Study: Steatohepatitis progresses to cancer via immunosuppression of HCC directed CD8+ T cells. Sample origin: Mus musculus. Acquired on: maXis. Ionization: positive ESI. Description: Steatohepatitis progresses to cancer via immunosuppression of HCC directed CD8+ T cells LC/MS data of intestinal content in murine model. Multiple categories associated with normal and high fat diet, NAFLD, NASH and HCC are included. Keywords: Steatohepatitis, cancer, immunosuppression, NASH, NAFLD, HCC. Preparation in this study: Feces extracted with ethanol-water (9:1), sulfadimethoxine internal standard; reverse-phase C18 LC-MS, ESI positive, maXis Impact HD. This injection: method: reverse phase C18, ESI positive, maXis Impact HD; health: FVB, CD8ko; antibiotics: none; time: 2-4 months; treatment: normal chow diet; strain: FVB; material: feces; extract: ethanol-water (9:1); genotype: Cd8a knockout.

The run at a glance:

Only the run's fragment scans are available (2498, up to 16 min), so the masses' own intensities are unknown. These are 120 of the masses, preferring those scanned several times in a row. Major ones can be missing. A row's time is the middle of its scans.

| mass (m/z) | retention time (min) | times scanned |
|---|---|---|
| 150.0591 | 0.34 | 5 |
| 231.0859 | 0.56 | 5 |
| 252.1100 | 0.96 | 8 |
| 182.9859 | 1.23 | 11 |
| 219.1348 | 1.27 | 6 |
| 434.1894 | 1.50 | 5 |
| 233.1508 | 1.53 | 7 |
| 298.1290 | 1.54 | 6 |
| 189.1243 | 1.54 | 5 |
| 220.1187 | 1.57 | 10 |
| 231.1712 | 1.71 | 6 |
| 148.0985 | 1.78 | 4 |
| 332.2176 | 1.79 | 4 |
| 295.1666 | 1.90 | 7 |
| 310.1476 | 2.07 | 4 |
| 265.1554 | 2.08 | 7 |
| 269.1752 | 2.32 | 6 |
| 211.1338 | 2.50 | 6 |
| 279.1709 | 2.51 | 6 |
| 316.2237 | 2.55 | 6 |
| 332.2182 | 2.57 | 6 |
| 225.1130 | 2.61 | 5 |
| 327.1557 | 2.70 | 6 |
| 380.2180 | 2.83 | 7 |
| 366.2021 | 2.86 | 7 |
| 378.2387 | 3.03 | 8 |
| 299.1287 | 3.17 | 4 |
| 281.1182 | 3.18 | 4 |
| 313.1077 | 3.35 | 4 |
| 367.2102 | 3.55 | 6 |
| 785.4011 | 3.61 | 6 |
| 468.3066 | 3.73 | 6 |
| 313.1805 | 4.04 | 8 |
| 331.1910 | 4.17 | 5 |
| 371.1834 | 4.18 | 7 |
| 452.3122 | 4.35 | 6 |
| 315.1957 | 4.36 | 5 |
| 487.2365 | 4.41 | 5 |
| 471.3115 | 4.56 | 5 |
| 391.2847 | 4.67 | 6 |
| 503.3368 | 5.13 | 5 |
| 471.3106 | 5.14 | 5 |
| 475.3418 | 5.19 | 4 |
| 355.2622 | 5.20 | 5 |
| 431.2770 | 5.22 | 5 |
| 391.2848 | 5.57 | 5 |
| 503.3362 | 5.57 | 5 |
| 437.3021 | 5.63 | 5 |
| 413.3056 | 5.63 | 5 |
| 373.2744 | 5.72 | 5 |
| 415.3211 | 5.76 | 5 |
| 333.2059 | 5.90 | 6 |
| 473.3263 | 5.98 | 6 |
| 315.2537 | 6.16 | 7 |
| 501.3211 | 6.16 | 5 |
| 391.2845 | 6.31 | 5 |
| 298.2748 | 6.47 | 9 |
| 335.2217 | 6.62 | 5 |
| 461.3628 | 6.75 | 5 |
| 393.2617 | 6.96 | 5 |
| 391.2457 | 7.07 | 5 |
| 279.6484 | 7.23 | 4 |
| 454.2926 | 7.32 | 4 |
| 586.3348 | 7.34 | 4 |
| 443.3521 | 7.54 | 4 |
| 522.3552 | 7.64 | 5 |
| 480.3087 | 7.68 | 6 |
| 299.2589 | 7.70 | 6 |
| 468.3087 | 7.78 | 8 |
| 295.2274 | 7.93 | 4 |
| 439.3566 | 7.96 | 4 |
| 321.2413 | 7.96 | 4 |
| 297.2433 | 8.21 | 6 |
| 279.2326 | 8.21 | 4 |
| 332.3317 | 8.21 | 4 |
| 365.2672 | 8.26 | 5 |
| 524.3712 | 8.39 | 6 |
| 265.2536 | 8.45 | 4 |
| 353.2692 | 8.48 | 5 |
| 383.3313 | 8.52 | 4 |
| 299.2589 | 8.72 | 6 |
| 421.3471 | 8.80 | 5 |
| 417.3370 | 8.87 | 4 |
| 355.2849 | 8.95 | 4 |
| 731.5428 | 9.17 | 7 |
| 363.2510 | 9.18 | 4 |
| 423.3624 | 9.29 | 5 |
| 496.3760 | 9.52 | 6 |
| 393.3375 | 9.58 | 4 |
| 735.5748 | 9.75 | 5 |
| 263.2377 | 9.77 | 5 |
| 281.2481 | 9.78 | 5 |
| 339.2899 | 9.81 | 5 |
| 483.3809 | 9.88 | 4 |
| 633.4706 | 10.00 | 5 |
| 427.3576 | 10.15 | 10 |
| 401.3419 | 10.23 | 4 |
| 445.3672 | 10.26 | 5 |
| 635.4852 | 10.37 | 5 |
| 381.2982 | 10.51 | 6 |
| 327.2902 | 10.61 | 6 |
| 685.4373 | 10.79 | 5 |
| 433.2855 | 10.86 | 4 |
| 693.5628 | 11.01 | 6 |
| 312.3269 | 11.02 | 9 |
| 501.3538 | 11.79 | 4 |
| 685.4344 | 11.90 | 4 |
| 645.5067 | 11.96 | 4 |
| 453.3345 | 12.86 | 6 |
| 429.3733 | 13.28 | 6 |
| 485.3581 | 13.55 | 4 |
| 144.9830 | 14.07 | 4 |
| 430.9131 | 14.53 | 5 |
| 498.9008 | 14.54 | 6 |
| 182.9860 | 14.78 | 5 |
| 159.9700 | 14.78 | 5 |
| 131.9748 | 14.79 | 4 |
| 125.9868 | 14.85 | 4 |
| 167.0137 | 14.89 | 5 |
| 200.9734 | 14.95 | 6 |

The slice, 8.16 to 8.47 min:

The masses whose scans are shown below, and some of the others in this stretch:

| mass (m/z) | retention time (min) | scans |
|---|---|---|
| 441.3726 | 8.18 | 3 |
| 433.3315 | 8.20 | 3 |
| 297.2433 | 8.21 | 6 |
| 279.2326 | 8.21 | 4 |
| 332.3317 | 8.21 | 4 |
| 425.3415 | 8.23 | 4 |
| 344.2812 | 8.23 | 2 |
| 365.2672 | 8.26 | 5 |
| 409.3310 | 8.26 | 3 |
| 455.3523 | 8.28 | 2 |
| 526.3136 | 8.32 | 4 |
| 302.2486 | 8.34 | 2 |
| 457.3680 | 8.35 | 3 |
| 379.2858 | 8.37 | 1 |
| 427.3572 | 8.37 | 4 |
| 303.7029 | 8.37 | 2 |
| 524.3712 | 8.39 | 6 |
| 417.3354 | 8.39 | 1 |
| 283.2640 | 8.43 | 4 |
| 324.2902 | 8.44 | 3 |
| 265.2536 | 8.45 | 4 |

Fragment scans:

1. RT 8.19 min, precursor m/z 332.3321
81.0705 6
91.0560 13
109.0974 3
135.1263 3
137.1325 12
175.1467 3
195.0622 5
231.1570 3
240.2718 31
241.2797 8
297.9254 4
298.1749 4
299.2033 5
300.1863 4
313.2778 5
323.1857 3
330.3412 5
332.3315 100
Best ion formula, uncertain: C23H42N+.

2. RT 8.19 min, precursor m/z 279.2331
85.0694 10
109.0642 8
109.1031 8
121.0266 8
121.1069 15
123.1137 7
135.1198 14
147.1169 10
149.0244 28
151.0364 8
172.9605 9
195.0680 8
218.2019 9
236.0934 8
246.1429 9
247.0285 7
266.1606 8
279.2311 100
Best ion formula, uncertain: C18H31O2+.

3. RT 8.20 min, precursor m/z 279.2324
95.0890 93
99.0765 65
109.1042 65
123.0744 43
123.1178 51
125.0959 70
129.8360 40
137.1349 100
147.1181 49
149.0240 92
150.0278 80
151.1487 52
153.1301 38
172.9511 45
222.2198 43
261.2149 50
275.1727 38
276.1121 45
By mass alone: 151.1487 C11H19+, 147.1181 C11H15+, 123.1178 C9H15+.

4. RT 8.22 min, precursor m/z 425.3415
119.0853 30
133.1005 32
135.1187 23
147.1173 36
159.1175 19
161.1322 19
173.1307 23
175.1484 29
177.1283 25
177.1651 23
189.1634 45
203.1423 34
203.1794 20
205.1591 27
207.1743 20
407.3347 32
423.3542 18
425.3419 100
Likely formula C29H44O2 ([M+H]+, ion C29H45O2+).
Assigned peaks: 425.3419 = precursor; 407.3347 = C29H43O+ loss of H2O; 207.1743 = C14H23O+; 205.1591 = C14H21O+; 203.1794 = C15H23+; 203.1423 = C14H19O+; 189.1634 = C14H21+; 177.1651 = C13H21+; 177.1283 = C12H17O+; 175.1484 = C13H19+; 161.1322 = C12H17+; 159.1175 = C12H15+; 147.1173 = C11H15+; 133.1005 = C10H13+; 119.0853 = C9H11+

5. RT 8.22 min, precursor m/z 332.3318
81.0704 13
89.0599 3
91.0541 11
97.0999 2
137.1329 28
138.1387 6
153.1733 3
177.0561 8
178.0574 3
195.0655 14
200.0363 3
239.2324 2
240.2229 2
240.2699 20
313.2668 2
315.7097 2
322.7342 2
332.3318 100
Tentatively Benzyl-dimethyl-tetradecylammonium, CCCCCCCCCCCCCC[N+](C)(C)Cc1ccccc1 or a related isomer (C23H42N, [M]+).
Assigned peaks: 332.3318 = precursor; 240.2699 = C16H34N+ loss of C7H8; 137.1329 = C10H17+; 91.0541 = C7H7+; 81.0704 = C6H9+

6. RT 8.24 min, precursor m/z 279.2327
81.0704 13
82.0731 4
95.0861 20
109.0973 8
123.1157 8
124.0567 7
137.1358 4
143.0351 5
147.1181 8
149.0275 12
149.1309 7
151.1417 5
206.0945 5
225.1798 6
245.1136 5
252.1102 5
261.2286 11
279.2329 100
The ion is C18H31O2+.

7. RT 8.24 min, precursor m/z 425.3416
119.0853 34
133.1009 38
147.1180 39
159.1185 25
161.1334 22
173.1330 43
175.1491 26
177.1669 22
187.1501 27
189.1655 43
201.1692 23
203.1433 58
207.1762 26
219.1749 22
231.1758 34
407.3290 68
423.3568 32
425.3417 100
Likely formula C29H44O2 ([M+H]+, ion C29H45O2+).
Assigned peaks: 425.3417 = precursor; 407.3290 = C29H43O+ loss of H2O; 231.1758 = C16H23O+; 219.1749 = C15H23O+; 207.1762 = C14H23O+; 203.1433 = C14H19O+; 189.1655 = C14H21+; 187.1501 = C14H19+; 175.1491 = C13H19+; 173.1330 = C13H17+; 161.1334 = C12H17+; 159.1185 = C12H15+; 147.1180 = C11H15+; 133.1009 = C10H13+; 119.0853 = C9H11+

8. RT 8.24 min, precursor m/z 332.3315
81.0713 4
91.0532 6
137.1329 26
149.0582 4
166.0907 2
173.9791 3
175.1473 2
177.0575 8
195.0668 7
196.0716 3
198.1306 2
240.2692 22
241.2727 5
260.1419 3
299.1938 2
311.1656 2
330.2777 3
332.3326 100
Tentatively Benzyl-dimethyl-tetradecylammonium, CCCCCCCCCCCCCC[N+](C)(C)Cc1ccccc1 or a related isomer (C23H42N, [M]+).
Assigned peaks: 332.3326 = precursor; 240.2692 = C16H34N+ loss of C7H8; 175.1473 = C13H19+; 137.1329 = C10H17+; 91.0532 = C7H7+; 81.0713 = C6H9+

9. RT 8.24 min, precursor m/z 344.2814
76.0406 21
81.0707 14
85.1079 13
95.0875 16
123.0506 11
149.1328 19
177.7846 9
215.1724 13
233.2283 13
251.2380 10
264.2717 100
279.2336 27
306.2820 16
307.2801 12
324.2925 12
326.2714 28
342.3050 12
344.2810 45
Best ion formula, uncertain: C19H38NO4+. Much of the strong signal is not assigned to this ion.

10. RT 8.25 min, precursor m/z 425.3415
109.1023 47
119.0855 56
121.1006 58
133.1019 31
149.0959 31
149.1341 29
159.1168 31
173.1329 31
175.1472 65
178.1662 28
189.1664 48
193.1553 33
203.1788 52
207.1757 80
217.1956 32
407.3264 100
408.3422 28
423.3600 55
By mass alone: 173.1329 C13H17+, 149.1341 C11H17+, 133.1019 C10H13+, 119.0855 C9H11+, 109.1023 C8H13+.

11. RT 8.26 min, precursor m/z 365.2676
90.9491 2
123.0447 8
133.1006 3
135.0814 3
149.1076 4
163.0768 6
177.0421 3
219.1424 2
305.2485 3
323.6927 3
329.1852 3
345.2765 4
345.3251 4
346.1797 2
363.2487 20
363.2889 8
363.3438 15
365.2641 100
Mass differences fit C2H4O2 to 305.2485.

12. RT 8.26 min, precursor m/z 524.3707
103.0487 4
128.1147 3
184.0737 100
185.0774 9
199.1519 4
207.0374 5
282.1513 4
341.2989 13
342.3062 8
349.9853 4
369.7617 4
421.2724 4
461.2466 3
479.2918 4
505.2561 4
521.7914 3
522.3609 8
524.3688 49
Best ion formula, uncertain: C26H55NO7P+. Likely class: Glycerophospholipids.
Assigned peaks: 524.3688 = precursor; 184.0737 = C5H15NO4P+

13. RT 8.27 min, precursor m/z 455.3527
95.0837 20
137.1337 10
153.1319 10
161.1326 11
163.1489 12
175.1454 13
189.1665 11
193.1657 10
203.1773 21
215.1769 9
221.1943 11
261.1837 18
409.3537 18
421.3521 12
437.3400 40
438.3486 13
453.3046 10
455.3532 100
The ion is C30H47O3+.

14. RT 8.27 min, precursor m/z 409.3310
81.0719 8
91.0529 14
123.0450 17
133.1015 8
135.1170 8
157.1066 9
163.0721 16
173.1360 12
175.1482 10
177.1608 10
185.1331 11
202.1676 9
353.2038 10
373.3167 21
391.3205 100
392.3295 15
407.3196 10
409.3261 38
The ion is C25H45O4+.
Assigned peaks: 391.3205 = C25H43O3+ loss of H2O; 185.1331 = C14H17+; 175.1482 = C13H19+; 135.1170 = C10H15+; 133.1015 = C10H13+; 123.0450 = C7H7O2+

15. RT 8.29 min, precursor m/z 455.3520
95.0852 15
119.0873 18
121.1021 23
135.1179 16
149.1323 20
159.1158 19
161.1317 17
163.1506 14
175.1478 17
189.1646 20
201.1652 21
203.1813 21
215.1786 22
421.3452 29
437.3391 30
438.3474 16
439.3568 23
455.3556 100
The ion is C30H47O3+.
Assigned peaks: 455.3556 = precursor; 437.3391 = C30H45O2+ loss of H2O; 215.1786 = C16H23+; 203.1813 = C15H23+; 201.1652 = C15H21+; 189.1646 = C14H21+; 175.1478 = C13H19+; 161.1317 = C12H17+; 159.1158 = C12H15+; 149.1323 = C11H17+; 135.1179 = C10H15+; 121.1021 = C9H13+; 95.0852 = C7H11+

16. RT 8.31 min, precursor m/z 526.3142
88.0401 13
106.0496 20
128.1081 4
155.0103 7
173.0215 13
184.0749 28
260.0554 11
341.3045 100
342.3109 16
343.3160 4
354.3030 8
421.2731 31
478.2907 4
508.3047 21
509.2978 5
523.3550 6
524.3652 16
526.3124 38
Probably LPS 18:0, C24H48NO9P, as [M+H]+.
Assigned peaks: 526.3124 = precursor; 508.3047 = C24H47NO8P+ loss of H2O; 421.2731 = C21H42O6P+; 354.3030 = C21H40NO3+; 341.3045 = C21H41O3+; 173.0215 = C3H10O6P+; 155.0103 = C3H8O5P+; 106.0496 = C3H8NO3+; 88.0401 = C3H6NO2+

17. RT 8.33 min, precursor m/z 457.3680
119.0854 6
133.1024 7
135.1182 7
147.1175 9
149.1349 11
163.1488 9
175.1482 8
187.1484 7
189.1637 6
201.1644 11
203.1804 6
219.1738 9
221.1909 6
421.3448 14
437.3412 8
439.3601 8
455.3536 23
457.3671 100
Likely formula C30H48O3 ([M+H]+, ion C30H49O3+).
Assigned peaks: 457.3671 = precursor; 439.3601 = C30H47O2+ loss of H2O; 421.3448 = C30H45O+ loss of 2 H2O; 221.1909 = C15H25O+; 219.1738 = C15H23O+; 203.1804 = C15H23+; 201.1644 = C15H21+; 189.1637 = C14H21+; 187.1484 = C14H19+; 175.1482 = C13H19+; 163.1488 = C12H19+; 147.1175 = C11H15+; 135.1182 = C10H15+; 133.1024 = C10H13+; 119.0854 = C9H11+

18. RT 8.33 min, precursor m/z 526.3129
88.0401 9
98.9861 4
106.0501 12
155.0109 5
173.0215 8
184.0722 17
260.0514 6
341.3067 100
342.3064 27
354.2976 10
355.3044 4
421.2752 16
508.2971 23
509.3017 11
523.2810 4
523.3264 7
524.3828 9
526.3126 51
Tentatively the lipid LPS 18:0 (C24H48NO9P, [M+H]+).
Assigned peaks: 526.3126 = precursor; 421.2752 = C21H42O6P+; 341.3067 = C21H41O3+; 184.0722 = C5H15NO4P+; 173.0215 = C3H10O6P+; 155.0109 = C3H8O5P+; 106.0501 = C3H8NO3+; 88.0401 = C3H6NO2+

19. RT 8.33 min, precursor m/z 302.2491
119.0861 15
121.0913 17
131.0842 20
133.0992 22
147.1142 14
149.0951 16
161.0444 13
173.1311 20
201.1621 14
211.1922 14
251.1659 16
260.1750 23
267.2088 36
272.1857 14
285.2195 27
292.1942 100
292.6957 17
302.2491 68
Best ion formula, uncertain: C20H32NO+. Much of the strong signal is not assigned to this ion.

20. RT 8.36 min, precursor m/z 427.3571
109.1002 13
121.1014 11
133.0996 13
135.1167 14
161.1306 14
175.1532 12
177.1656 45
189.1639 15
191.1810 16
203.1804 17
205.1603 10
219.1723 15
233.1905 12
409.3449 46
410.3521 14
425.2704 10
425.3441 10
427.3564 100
The ion is C29H47O2+.
Assigned peaks: 427.3564 = precursor; 409.3449 = C29H45O+ loss of H2O; 233.1905 = C16H25O+; 205.1603 = C14H21O+; 203.1804 = C15H23+; 191.1810 = C14H23+; 189.1639 = C14H21+; 177.1656 = C13H21+; 135.1167 = C10H15+; 121.1014 = C9H13+; 109.1002 = C8H13+

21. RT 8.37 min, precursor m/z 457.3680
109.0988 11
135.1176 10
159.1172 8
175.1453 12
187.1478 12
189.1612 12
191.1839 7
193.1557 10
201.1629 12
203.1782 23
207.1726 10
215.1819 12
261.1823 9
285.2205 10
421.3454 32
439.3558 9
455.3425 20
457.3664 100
The ion is C30H49O3+.

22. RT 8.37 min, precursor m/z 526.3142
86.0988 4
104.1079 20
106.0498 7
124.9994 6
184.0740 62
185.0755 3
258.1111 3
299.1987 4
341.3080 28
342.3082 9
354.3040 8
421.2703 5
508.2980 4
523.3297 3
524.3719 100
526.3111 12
Best ion formula, uncertain: C24H49NO9P+. Likely class: Glycerophospholipids.
Assigned peaks: 526.3111 = precursor; 421.2703 = C21H42O6P+; 341.3080 = C21H41O3+; 184.0740 = C5H15NO4P+; 124.9994 = C2H6O4P+; 106.0498 = C3H8NO3+; 104.1079 = C5H14NO+

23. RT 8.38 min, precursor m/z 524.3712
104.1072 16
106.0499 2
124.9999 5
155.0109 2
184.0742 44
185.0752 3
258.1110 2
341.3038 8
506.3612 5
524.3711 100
lysophosphatidylcholine; LPC 18:0; C26H54NO7P; [M+H]+.
Assigned peaks: 524.3711 = precursor; 506.3612 = C26H53NO6P+ loss of H2O; 341.3038 = C21H41O3+; 184.0742 = C5H15NO4P+; 155.0109 = C3H8O5P+; 124.9999 = C2H6O4P+; 106.0499 = C3H8NO3+; 104.1072 = C5H14NO+

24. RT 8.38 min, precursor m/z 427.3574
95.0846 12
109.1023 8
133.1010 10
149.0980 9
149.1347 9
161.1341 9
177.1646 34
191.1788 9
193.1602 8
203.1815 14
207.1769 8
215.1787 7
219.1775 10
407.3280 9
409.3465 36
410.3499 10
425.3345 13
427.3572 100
The ion is C29H47O2+.
Assigned peaks: 427.3572 = precursor; 409.3465 = C29H45O+ loss of H2O; 215.1787 = C16H23+; 203.1815 = C15H23+; 193.1602 = C13H21O+; 191.1788 = C14H23+; 177.1646 = C13H21+; 161.1341 = C12H17+; 133.1010 = C10H13+; 109.1023 = C8H13+; 95.0846 = C7H11+

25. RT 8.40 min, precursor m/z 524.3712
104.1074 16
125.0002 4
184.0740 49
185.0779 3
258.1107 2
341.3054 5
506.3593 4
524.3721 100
lysophosphatidylcholine; LPC 18:0; C26H54NO7P; [M+H]+. The spectrum gives chain length, not branching or attachment site.
Assigned peaks: 524.3721 = precursor; 506.3593 = C26H53NO6P+ loss of H2O; 341.3054 = C21H41O3+; 184.0740 = C5H15NO4P+; 125.0002 = C2H6O4P+; 104.1074 = C5H14NO+

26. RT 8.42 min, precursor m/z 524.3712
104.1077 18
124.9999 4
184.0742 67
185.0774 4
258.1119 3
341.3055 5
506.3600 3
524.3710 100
lysophosphatidylcholine; LPC 18:0; C26H54NO7P; [M+H]+.
Assigned peaks: 524.3710 = precursor; 506.3600 = C26H53NO6P+ loss of H2O; 341.3055 = C21H41O3+; 184.0742 = C5H15NO4P+; 124.9999 = C2H6O4P+; 104.1077 = C5H14NO+

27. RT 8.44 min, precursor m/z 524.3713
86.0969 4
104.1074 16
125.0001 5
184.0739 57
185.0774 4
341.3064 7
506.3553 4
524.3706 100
[M+H]+ of LPC 18:0, C26H54NO7P (rule-based lipid annotation).
Assigned peaks: 524.3706 = precursor; 341.3064 = C21H41O3+; 184.0739 = C5H15NO4P+; 125.0001 = C2H6O4P+; 104.1074 = C5H14NO+; 86.0969 = C5H12N+

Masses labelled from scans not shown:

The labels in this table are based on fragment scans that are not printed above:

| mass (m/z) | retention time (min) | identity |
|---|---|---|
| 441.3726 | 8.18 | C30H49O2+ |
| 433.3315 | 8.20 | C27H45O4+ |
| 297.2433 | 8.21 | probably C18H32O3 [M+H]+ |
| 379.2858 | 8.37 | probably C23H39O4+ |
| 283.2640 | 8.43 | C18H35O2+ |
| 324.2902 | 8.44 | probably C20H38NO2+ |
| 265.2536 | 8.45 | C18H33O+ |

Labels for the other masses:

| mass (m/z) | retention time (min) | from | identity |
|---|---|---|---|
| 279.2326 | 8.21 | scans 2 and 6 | tentatively C18H31O2+ |
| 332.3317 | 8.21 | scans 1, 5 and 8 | tentatively Benzyl-dimethyl-tetradecylammonium or an isomer, C23H42N [M]+, usually a lab contaminant |
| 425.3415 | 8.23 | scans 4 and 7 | probably C29H44O2 [M+H]+ |
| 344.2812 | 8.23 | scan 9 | tentatively C19H38NO4+ (the spectrum may be mixed) |
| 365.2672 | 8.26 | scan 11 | no label |
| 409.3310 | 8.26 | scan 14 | C25H45O4+ |
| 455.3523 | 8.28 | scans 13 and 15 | probably C30H47O3+ |
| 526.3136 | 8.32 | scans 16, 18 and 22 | likely LPS 18:0, C24H48NO9P [M+H]+ |
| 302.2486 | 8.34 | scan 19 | tentatively C20H32NO+ (the spectrum may be mixed) |
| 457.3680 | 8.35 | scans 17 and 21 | probably C30H48O3 [M+H]+ |
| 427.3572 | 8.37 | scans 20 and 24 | C29H47O2+ |
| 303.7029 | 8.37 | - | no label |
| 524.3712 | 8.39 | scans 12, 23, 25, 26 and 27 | LPC 18:0, C26H54NO7P [M+H]+ |
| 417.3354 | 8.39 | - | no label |